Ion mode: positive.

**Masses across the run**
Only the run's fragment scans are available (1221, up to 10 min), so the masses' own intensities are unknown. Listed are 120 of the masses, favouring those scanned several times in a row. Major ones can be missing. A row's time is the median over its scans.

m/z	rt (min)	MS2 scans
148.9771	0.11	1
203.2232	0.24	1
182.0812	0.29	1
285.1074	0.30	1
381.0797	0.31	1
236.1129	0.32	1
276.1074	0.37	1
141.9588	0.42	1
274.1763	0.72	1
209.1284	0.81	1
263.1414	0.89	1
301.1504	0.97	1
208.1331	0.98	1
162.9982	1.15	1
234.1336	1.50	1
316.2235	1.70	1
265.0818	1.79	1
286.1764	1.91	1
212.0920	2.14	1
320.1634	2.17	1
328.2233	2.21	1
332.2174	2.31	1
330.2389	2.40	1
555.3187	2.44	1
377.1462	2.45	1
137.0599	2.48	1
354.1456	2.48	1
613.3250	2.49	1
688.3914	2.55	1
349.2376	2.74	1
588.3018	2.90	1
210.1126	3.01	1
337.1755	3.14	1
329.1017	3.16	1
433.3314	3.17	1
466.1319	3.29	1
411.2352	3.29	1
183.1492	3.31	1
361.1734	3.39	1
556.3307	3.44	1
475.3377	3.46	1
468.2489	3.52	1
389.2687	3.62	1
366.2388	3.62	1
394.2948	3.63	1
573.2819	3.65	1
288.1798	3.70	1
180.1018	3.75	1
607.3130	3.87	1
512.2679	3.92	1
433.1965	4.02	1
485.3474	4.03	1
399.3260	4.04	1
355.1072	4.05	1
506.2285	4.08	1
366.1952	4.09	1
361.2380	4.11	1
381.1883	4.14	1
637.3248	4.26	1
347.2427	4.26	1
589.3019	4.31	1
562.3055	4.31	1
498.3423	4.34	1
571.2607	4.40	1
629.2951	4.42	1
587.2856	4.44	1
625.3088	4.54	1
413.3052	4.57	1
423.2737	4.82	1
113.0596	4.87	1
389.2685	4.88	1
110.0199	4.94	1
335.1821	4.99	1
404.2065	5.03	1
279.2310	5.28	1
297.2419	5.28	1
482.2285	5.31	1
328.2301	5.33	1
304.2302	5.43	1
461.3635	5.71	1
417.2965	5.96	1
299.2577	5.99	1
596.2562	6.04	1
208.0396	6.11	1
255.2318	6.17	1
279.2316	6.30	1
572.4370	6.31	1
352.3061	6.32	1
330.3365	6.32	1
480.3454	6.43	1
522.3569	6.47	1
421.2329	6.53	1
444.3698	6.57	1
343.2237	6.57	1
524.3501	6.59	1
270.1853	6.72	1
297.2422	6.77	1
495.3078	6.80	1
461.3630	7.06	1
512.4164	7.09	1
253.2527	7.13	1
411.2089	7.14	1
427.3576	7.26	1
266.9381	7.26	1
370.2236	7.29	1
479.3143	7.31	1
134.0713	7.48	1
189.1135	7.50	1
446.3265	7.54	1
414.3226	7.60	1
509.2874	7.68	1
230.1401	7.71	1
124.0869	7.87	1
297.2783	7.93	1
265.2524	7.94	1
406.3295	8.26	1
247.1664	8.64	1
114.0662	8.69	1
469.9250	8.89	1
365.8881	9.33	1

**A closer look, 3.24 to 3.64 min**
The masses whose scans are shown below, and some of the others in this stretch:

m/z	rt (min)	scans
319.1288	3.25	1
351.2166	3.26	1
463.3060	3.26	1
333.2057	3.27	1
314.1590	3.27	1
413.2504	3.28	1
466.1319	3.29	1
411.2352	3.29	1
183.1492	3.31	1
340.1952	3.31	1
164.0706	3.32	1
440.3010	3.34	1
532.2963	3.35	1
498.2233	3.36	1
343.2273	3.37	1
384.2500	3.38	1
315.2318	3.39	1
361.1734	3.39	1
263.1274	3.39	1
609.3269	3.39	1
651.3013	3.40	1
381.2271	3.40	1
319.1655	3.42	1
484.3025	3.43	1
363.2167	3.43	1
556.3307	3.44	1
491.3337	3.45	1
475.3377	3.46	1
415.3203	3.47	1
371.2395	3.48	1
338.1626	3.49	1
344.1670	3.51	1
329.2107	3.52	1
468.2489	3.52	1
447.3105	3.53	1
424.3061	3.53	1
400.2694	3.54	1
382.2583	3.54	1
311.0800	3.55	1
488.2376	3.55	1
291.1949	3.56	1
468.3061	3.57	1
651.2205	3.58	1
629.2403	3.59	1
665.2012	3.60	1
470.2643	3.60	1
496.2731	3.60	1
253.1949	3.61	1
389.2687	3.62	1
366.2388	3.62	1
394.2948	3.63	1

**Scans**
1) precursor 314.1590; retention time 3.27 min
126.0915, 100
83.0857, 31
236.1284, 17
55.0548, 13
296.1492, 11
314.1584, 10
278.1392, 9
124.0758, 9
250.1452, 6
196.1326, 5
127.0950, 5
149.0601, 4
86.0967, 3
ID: Composition C15H24NO6+; not identified further. Likely class: Carboxylic acids and derivatives.
Peak formulas, by exact mass:
  314.1584 precursor
  296.1492 C15H22NO5+ (H2O lost)
  278.1392 C15H20NO4+ (2 H2O lost)
  236.1284 C13H18NO3+ (C2H6O3 lost)
  196.1326 C11H18NO2+
  149.0601 C9H9O2+
  126.0915 C7H12NO+
  124.0758 C7H10NO+
  83.0857 C6H11+
  55.0548 C4H7+

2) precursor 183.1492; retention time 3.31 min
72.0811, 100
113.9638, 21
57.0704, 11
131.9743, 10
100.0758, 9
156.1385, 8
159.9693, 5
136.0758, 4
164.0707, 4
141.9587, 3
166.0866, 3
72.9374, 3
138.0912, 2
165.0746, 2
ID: Likely formula C10H18N2O ([M+H]+, ion C10H19N2O+).
Peak formulas, by exact mass:
  156.1385 C9H18NO+ (HCN lost)
  100.0758 C5H10NO+ (C5H9N lost)
  72.0811 C4H10N+
  57.0704 C4H9+

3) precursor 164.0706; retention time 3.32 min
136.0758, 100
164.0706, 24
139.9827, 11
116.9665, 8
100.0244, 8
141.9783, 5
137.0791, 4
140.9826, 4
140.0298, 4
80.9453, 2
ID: Composition C9H10NO2+; not identified further. This ion alone may not settle the call.
Peak formulas, by exact mass:
  164.0706 precursor
  136.0758 C8H10NO+ (CO lost)

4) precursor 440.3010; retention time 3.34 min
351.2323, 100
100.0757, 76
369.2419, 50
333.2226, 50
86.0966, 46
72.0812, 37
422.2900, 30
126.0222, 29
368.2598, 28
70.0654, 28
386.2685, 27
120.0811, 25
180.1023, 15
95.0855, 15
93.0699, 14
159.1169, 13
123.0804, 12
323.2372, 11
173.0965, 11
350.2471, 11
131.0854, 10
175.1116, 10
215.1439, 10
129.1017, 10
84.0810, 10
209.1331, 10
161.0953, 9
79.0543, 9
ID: Tentative composition C24H42NO6+.
Peak formulas, by exact mass:
  422.2900 C24H40NO5+ (H2O lost)
  386.2685 C24H36NO3+ (3 H2O lost)
  369.2419 C24H33O3+
  368.2598 C24H34NO2+
  351.2323 C24H31O2+
  350.2471 C24H32NO+
  323.2372 C23H31O+
  215.1439 C15H19O+
  209.1331 C16H17+
  180.1023 C10H14NO2+
  175.1116 C12H15O+
  173.0965 C12H13O+
  161.0953 C11H13O+
  159.1169 C12H15+
  131.0854 C10H11+
  123.0804 C8H11O+
  95.0855 C7H11+
  93.0699 C7H9+
  79.0543 C6H7+

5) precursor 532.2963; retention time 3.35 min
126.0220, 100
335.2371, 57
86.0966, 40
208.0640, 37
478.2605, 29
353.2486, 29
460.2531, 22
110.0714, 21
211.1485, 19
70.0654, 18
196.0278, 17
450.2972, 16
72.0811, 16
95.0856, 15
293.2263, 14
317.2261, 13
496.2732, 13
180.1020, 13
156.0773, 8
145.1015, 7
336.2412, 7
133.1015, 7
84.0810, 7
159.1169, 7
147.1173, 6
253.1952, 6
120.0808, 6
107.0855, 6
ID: Likely formula C26H45NO8S ([M+H]+, ion C26H46NO8S+). Likely class: Steroids and steroid derivatives.
Peak formulas, by exact mass:
  496.2732 C26H42NO6S+ (2 H2O lost)
  460.2531 C26H38NO4S+
  450.2972 C26H42O6+•
  353.2486 C24H33O2+
  335.2371 C24H31O+
  317.2261 C24H29+
  253.1952 C19H25+
  211.1485 C16H19+
  208.0640 C7H14NO4S+
  196.0278 C5H10NO5S+
  180.1020 C10H14NO2+
  159.1169 C12H15+
  147.1173 C11H15+
  145.1015 C11H13+
  133.1015 C10H13+
  126.0220 C2H8NO3S+
  120.0808 C8H10N+
  107.0855 C8H11+
  95.0856 C7H11+
  86.0966 C5H12N+
  84.0810 C5H10N+
  72.0811 C4H10N+
  70.0654 C4H8N+
Chance of each structure for C26H45NO8S [M+H]+:
  CC(CCC(=O)NCCS(=O)(=O)O)C1CCC2(O)C3C(O)CC4CC(O)CC(O)C4(C)C3CCC12C 0.04
  CC(CCC(=O)NCCS(=O)(=O)O)C1CCC2C3C(O)C(O)C4CC(O)CCC4(C)C3CC(O)C12C (in silico) 0.03
  CC(CCC(=O)NCCS(=O)(=O)O)C1C(O)CC2C3C(O)C(O)C4CC(O)CCC4(C)C3CCC21C (in silico) 0.03
  none of these 0.90

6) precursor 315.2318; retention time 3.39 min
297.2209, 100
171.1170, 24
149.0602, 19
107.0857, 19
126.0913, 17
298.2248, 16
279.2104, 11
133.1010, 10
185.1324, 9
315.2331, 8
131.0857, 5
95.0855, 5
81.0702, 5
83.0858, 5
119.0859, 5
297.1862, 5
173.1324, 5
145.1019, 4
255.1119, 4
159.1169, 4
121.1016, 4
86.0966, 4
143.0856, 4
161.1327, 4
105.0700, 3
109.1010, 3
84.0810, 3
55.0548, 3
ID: Composition C21H31O2+; not identified further.
Peak formulas, by exact mass:
  315.2331 precursor
  297.2209 C21H29O+ (H2O lost)
  279.2104 C21H27+ (2 H2O lost)
  185.1324 C14H17+
  173.1324 C13H17+
  171.1170 C13H15+
  159.1169 C12H15+
  149.0602 C9H9O2+
  145.1019 C11H13+
  133.1010 C10H13+
  131.0857 C10H11+
  119.0859 C9H11+
  107.0857 C8H11+
  95.0855 C7H11+
  83.0858 C6H11+
  81.0702 C6H9+
Chance of each structure:
  16-Dehydropregnenolone, CC(=O)C1=CCC2C3CC=C4CC(O)CCC4(C)C3CCC12C as [M+H]+ 0.09
  3alpha-Hydroxytibolone, C#CC1(O)CCC2C3C(C)CC4=C(CCC(O)C4)C3CCC21C as [M+H]+ 0.09
  17alpha-hydroxypregnenolone, CC(=O)C1(O)CCC2C3CC=C4CC(O)CCC4(C)C3CCC21C as [M+H-H2O]+ 0.07
  C=C1CCC(O)CC1=CC=C1CCCC2(C)C(C(C)=O)CCC12 as [M+H]+ 0.03
  none of these 0.72

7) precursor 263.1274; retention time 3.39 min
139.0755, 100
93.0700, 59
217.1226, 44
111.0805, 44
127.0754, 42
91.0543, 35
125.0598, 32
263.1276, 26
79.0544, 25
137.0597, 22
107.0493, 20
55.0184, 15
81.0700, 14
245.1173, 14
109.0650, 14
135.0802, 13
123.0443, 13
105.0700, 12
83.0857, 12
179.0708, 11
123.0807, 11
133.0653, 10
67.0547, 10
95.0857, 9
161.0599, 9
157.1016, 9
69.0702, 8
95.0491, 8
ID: Composition C15H19O4+; not identified further.
Peak formulas, by exact mass:
  263.1276 precursor
  245.1173 C15H17O3+ (H2O lost)
  217.1226 C14H17O2+ (CH2O2 lost)
  179.0708 C10H11O3+ (C5H8O lost)
  161.0599 C10H9O2+
  157.1016 C12H13+
  139.0755 C8H11O2+
  137.0597 C8H9O2+
  135.0802 C9H11O+
  133.0653 C9H9O+
  127.0754 C7H11O2+
  125.0598 C7H9O2+
  123.0807 C8H11O+
  123.0443 C7H7O2+
  111.0805 C7H11O+
  109.0650 C7H9O+
  107.0493 C7H7O+
  105.0700 C8H9+
  95.0857 C7H11+
  95.0491 C6H7O+
  93.0700 C7H9+
  91.0543 C7H7+
  83.0857 C6H11+
  81.0700 C6H9+
  79.0544 C6H7+
  69.0702 C5H9+
  67.0547 C5H7+
  55.0184 C3H3O+

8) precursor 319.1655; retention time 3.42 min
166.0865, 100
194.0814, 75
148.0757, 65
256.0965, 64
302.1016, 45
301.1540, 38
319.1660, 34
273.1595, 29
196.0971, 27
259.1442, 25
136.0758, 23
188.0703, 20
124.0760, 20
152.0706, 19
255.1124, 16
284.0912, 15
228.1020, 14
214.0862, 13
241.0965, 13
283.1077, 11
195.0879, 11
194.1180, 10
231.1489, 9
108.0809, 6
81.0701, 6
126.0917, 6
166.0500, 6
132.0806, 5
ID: Likely formula C17H22N2O4 ([M+H]+, ion C17H23N2O4+).
Peak formulas, by exact mass:
  319.1660 precursor
  301.1540 C17H21N2O3+ (H2O lost)
  273.1595 C16H21N2O2+ (CH2O2 lost)
  259.1442 C15H19N2O2+ (C2H4O2 lost)
  256.0965 C15H14NO3+
  255.1124 C15H15N2O2+
  241.0965 C14H13N2O2+
  231.1489 C14H19N2O+ (C3H4O3 lost)
  228.1020 C14H14NO2+ (C3H9NO2 lost)
  214.0862 C13H12NO2+
  196.0971 C10H14NO3+
  194.1180 C11H16NO2+
  194.0814 C10H12NO3+
  188.0703 C11H10NO2+
  166.0865 C9H12NO2+
  166.0500 C8H8NO3+
  152.0706 C8H10NO2+
  148.0757 C9H10NO+
  136.0758 C8H10NO+
  132.0806 C9H10N+
  126.0917 C7H12NO+
  124.0760 C7H10NO+
  108.0809 C7H10N+
  81.0701 C6H9+

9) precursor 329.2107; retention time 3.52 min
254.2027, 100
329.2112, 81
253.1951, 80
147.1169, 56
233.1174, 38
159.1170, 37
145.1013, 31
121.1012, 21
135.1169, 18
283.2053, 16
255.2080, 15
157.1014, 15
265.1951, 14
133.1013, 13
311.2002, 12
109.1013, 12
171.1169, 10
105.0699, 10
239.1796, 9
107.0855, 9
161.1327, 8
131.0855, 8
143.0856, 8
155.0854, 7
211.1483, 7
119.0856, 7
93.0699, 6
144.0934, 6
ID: Composition C21H29O3+; not identified further. Likely class: Steroids and steroid derivatives.
Peak formulas, by exact mass:
  329.2112 precursor
  311.2002 C21H27O2+ (H2O lost)
  283.2053 C20H27O+ (CH2O2 lost)
  265.1951 C20H25+ (CH2O2 + H2O lost)
  254.2027 C19H26+•
  253.1951 C19H25+ (C2H4O3 lost)
  239.1796 C18H23+ (C3H6O3 lost)
  233.1174 C14H17O3+ (C7H12 lost)
  211.1483 C16H19+
  171.1169 C13H15+
  161.1327 C12H17+
  159.1170 C12H15+
  157.1014 C12H13+
  155.0854 C12H11+
  147.1169 C11H15+
  145.1013 C11H13+
  143.0856 C11H11+
  135.1169 C10H15+
  133.1013 C10H13+
  131.0855 C10H11+
  121.1012 C9H13+
  119.0856 C9H11+
  109.1013 C8H13+
  107.0855 C8H11+
  105.0699 C8H9+
  93.0699 C7H9+

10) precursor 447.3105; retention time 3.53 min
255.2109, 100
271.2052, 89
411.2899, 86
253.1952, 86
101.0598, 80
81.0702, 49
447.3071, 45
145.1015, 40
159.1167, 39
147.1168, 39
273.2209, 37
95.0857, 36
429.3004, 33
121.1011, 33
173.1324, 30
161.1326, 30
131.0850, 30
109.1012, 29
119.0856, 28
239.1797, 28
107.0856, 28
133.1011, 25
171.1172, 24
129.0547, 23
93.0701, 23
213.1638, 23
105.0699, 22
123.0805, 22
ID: Composition C27H43O5+; not identified further.
Peak formulas, by exact mass:
  447.3071 precursor
  429.3004 C27H41O4+ (H2O lost)
  411.2899 C27H39O3+ (2 H2O lost)
  273.2209 C19H29O+
  271.2052 C19H27O+
  255.2109 C19H27+
  253.1952 C19H25+
  239.1797 C18H23+
  213.1638 C16H21+
  173.1324 C13H17+
  171.1172 C13H15+
  161.1326 C12H17+
  159.1167 C12H15+
  147.1168 C11H15+
  145.1015 C11H13+
  133.1011 C10H13+
  131.0850 C10H11+
  129.0547 C6H9O3+
  123.0805 C8H11O+
  121.1011 C9H13+
  119.0856 C9H11+
  109.1012 C8H13+
  107.0856 C8H11+
  105.0699 C8H9+
  101.0598 C5H9O2+
  95.0857 C7H11+
  93.0701 C7H9+
  81.0702 C6H9+

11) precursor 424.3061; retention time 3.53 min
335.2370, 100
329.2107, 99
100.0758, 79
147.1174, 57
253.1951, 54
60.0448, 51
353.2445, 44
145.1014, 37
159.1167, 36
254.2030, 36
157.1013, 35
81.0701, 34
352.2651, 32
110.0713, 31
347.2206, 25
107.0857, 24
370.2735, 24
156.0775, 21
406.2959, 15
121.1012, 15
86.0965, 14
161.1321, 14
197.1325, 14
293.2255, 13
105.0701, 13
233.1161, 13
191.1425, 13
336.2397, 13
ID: Composition C24H42NO5+; not identified further. Likely class: Steroids and steroid derivatives.
Peak formulas, by exact mass:
  406.2959 C24H40NO4+ (H2O lost)
  370.2735 C24H36NO2+ (3 H2O lost)
  352.2651 C24H34NO+
  347.2206 C21H31O4+
  335.2370 C24H31O+
  329.2107 C21H29O3+
  293.2255 C22H29+
  197.1325 C15H17+
  191.1425 C13H19O+
  161.1321 C12H17+
  159.1167 C12H15+
  157.1013 C12H13+
  147.1174 C11H15+
  145.1014 C11H13+
  121.1012 C9H13+
  107.0857 C8H11+
  105.0701 C8H9+
  100.0758 C5H10NO+
  86.0965 C5H12N+
  81.0701 C6H9+
  60.0448 C2H6NO+

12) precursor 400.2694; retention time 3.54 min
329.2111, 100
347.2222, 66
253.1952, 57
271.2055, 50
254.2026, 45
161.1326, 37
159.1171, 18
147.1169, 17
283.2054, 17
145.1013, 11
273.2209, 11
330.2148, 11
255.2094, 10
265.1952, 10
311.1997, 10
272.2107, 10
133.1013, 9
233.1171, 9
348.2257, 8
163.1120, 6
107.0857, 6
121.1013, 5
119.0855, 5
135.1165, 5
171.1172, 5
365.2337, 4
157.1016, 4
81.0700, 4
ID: Tentatively CC12CCC(O)CC1CCC1C2C(O)CC2(C)C1CCC2(O)C(O)C(=O)O or a related isomer (C21H34O6, [M+NH4]+). Likely class: Steroids and steroid derivatives.
Peak formulas, by exact mass:
  365.2337 C21H33O5+ (H2O + NH3 lost)
  347.2222 C21H31O4+ (2 H2O + NH3 lost)
  329.2111 C21H29O3+
  311.1997 C21H27O2+
  283.2054 C20H27O+
  273.2209 C19H29O+
  271.2055 C19H27O+
  265.1952 C20H25+
  254.2026 C19H26+•
  253.1952 C19H25+
  171.1172 C13H15+
  163.1120 C11H15O+
  161.1326 C12H17+
  159.1171 C12H15+
  157.1016 C12H13+
  147.1169 C11H15+
  145.1013 C11H13+
  135.1165 C10H15+
  133.1013 C10H13+
  121.1013 C9H13+
  119.0855 C9H11+
  107.0857 C8H11+
Chance of each structure for C21H34O6 [M+NH4]+:
  CC12CCC(O)CC1CCC1C2C(O)CC2(C)C1CCC2(O)C(O)C(=O)O 0.25
  none of these 0.75

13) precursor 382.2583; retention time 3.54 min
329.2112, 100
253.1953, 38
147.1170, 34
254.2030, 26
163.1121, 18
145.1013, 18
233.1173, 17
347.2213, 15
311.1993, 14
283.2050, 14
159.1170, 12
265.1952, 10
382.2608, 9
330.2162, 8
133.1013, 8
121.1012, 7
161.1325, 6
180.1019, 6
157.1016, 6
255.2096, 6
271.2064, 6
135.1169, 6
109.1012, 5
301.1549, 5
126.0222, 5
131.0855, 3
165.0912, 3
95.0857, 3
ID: Likely formula C21H32O5 ([M+NH4]+, ion C21H36NO5+). Likely class: Steroids and steroid derivatives.
Peak formulas, by exact mass:
  382.2608 precursor
  347.2213 C21H31O4+ (H2O + NH3 lost)
  329.2112 C21H29O3+ (2 H2O + NH3 lost)
  283.2050 C20H27O+
  271.2064 C19H27O+
  265.1952 C20H25+
  254.2030 C19H26+•
  253.1953 C19H25+
  180.1019 C10H14NO2+
  163.1121 C11H15O+
  161.1325 C12H17+
  159.1170 C12H15+
  157.1016 C12H13+
  147.1170 C11H15+
  145.1013 C11H13+
  135.1169 C10H15+
  133.1013 C10H13+
  121.1012 C9H13+
  109.1012 C8H13+

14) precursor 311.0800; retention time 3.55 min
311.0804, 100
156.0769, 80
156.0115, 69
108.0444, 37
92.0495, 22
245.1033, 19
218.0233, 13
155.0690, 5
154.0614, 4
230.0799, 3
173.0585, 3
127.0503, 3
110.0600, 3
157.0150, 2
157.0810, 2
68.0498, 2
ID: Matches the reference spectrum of Sulfadimethoxine. Formula C12H14N4O4S, ion [M+H]+, structure COc1cc(NS(=O)(=O)c2ccc(N)cc2)nc(OC)n1. Could also be Sulfadoxine (COc1ncnc(NS(=O)(=O)c2ccc(N)cc2)c1OC). Belongs to Benzenoids / Benzene and substituted derivatives.
Peak formulas, by exact mass:
  311.0804 precursor
  245.1033 C12H13N4O2+ (H2O2S lost)
  218.0233 C6H8N3O4S+ (C6H7N lost)
  156.0769 C6H10N3O2+
  156.0115 C6H6NO2S+
  154.0614 C6H8N3O2+
  127.0503 C5H7N2O2+
  110.0600 C6H8NO+
  108.0444 C6H6NO+
  92.0495 C6H6N+

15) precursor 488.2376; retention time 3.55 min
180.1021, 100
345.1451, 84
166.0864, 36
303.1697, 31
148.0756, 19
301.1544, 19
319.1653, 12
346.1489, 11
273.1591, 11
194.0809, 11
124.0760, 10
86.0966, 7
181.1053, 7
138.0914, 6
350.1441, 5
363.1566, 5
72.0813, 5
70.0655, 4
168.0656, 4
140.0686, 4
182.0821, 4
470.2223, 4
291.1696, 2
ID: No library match. Formula: undetermined. Fragments with one fitting formula: 138.0914 C8H12NO+, 124.0760 C7H10NO+, 86.0966 C5H12N+.

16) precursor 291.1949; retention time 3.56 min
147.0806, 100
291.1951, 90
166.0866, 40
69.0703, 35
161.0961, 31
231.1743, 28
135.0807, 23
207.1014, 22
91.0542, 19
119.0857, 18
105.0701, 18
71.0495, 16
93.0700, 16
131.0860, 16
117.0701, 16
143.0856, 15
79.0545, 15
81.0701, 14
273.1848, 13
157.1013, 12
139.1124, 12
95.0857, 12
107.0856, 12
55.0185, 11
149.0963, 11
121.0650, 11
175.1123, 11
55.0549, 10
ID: Tentative composition C18H27O3+.
Peak formulas, by exact mass:
  291.1951 precursor
  273.1848 C18H25O2+ (H2O lost)
  231.1743 C16H23O+ (C2H4O2 lost)
  207.1014 C12H15O3+ (C6H12 lost)
  175.1123 C12H15O+
  161.0961 C11H13O+
  157.1013 C12H13+
  149.0963 C10H13O+
  147.0806 C10H11O+
  143.0856 C11H11+
  139.1124 C9H15O+
  135.0807 C9H11O+
  131.0860 C10H11+
  121.0650 C8H9O+
  119.0857 C9H11+
  117.0701 C9H9+
  107.0856 C8H11+
  105.0701 C8H9+
  95.0857 C7H11+
  93.0700 C7H9+
  91.0542 C7H7+
  81.0701 C6H9+
  79.0545 C6H7+
  71.0495 C4H7O+
  69.0703 C5H9+
  55.0549 C4H7+
  55.0185 C3H3O+

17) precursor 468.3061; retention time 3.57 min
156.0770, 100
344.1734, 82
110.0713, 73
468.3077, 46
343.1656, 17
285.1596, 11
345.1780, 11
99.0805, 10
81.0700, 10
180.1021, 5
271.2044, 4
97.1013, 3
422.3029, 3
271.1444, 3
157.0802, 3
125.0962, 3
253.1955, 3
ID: Likely formula C24H41N3O6 ([M+H]+, ion C24H42N3O6+). This scan alone may not settle the call.
Peak formulas, by exact mass:
  468.3077 precursor
  180.1021 C10H14NO2+
  156.0770 C6H10N3O2+
  110.0713 C5H8N3+
  99.0805 C6H11O+
  81.0700 C6H9+

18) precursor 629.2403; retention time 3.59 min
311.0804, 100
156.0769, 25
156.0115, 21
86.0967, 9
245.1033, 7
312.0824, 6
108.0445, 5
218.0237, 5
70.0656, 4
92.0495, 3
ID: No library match. Formula: undetermined. Fragments with one fitting formula: 156.0769 C6H10N3O2+, 108.0445 C6H6NO+, 86.0967 C5H12N+.

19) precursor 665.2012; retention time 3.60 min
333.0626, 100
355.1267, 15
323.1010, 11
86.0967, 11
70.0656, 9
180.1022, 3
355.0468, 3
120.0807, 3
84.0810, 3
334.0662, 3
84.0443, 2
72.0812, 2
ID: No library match. Formula candidates: C24H38N2NaO18+, score 0.15. Fragments with one fitting formula: 86.0967 C5H12N+, 70.0656 C4H8N+.

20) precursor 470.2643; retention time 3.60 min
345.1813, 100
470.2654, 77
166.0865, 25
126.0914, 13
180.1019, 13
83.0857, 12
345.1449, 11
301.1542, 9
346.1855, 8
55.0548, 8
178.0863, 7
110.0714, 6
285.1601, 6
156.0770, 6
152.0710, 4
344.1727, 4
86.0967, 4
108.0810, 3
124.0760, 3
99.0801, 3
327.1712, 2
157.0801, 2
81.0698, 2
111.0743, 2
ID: Tentative composition C26H36N3O5+. Possibly formed in the source.
Peak formulas, by exact mass:
  470.2654 precursor
  345.1813 C19H25N2O4+
  345.1449 C18H21N2O5+
  301.1542 C17H21N2O3+
  285.1601 C17H21N2O2+
  180.1019 C10H14NO2+
  178.0863 C10H12NO2+
  166.0865 C9H12NO2+
  156.0770 C6H10N3O2+
  152.0710 C8H10NO2+
  126.0914 C7H12NO+
  110.0714 C5H8N3+
  83.0857 C6H11+
  55.0548 C4H7+

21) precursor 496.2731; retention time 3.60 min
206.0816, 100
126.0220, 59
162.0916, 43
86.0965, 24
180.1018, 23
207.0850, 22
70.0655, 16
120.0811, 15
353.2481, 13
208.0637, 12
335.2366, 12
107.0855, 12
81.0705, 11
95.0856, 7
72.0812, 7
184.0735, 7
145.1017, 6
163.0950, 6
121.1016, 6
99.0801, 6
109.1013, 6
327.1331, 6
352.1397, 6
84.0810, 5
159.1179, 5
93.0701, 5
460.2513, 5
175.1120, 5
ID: Tentative composition C26H42NO6S+. Likely class: Steroids and steroid derivatives. This scan alone may not settle the call.
Peak formulas, by exact mass:
  460.2513 C26H38NO4S+ (2 H2O lost)
  353.2481 C24H33O2+
  335.2366 C24H31O+
  208.0637 C7H14NO4S+
  206.0816 C11H12NO3+
  180.1018 C10H14NO2+
  175.1120 C12H15O+
  162.0916 C10H12NO+
  159.1179 C12H15+
  145.1017 C11H13+
  126.0220 C2H8NO3S+
  121.1016 C9H13+
  120.0811 C8H10N+
  109.1013 C8H13+
  107.0855 C8H11+
  99.0801 C6H11O+
  95.0856 C7H11+
  93.0701 C7H9+
  86.0965 C5H12N+
  84.0810 C5H10N+
  81.0705 C6H9+
  72.0812 C4H10N+
  70.0655 C4H8N+

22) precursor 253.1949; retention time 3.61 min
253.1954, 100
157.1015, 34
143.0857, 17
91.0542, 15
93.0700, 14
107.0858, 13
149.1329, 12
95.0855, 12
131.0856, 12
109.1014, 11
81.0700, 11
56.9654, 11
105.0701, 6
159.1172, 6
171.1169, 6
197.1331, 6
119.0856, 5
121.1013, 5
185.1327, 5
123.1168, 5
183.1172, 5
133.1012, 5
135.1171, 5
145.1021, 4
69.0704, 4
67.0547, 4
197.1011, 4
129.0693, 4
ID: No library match. Formula: undetermined. Precursor loses C4H8 to 197.1331, C5H8 to 185.1327. Fragments with one fitting formula: 171.1169 C13H15+, 159.1172 C12H15+, 157.1015 C12H13+, 149.1329 C11H17+, 145.1021 C11H13+, 143.0857 C11H11+, 135.1171 C10H15+, 133.1012 C10H13+, 131.0856 C10H11+, 129.0693 C10H9+, 123.1168 C9H15+, 121.1013 C9H13+, 119.0856 C9H11+, 109.1014 C8H13+, 107.0858 C8H11+, 105.0701 C8H9+, 95.0855 C7H11+, 93.0700 C7H9+, 91.0542 C7H7+, 81.0700 C6H9+, 69.0704 C5H9+, 67.0547 C5H7+.

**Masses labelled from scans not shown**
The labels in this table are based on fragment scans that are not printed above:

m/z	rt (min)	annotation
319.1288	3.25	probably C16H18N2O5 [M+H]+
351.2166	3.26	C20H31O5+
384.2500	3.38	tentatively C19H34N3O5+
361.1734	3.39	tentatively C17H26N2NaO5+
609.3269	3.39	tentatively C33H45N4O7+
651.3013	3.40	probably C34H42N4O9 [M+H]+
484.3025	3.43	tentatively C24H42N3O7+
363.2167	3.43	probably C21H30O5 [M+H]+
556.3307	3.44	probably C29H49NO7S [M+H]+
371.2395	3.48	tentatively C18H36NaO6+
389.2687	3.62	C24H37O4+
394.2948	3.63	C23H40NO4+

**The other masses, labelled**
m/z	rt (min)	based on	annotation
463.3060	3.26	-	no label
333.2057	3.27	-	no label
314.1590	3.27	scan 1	C15H24NO6+
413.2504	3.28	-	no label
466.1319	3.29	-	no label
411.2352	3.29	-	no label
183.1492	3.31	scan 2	probably C10H18N2O [M+H]+
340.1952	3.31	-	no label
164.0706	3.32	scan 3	probably C9H10NO2+
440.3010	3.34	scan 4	tentatively C24H42NO6+
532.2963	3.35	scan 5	probably C26H45NO8S [M+H]+
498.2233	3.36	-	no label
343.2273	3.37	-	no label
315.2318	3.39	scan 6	C21H31O2+
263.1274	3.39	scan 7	C15H19O4+
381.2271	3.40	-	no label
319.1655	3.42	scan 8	probably C17H22N2O4 [M+H]+
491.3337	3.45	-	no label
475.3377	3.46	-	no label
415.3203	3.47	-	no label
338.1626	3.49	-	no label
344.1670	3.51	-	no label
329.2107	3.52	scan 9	C21H29O3+
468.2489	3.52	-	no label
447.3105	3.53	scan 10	C27H43O5+
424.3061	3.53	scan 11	C24H42NO5+
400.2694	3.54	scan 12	tentatively CC12CCC(O)CC1CCC1C2C(O)CC2(C)C1CCC2(O)C(O)C(=O)O or an isomer, C21H34O6 [M+NH4]+
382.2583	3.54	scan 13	probably C21H32O5 [M+NH4]+
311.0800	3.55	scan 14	putatively Sulfadimethoxine or an isomer, C12H14N4O4S [M+H]+, often an added standard
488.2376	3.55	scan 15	no label
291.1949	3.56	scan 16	tentatively C18H27O3+
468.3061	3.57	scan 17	probably C24H41N3O6 [M+H]+
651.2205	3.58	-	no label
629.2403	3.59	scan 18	no label
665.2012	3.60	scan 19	no label
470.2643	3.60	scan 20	tentatively C26H36N3O5+
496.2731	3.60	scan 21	tentatively C26H42NO6S+
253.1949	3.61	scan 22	no label
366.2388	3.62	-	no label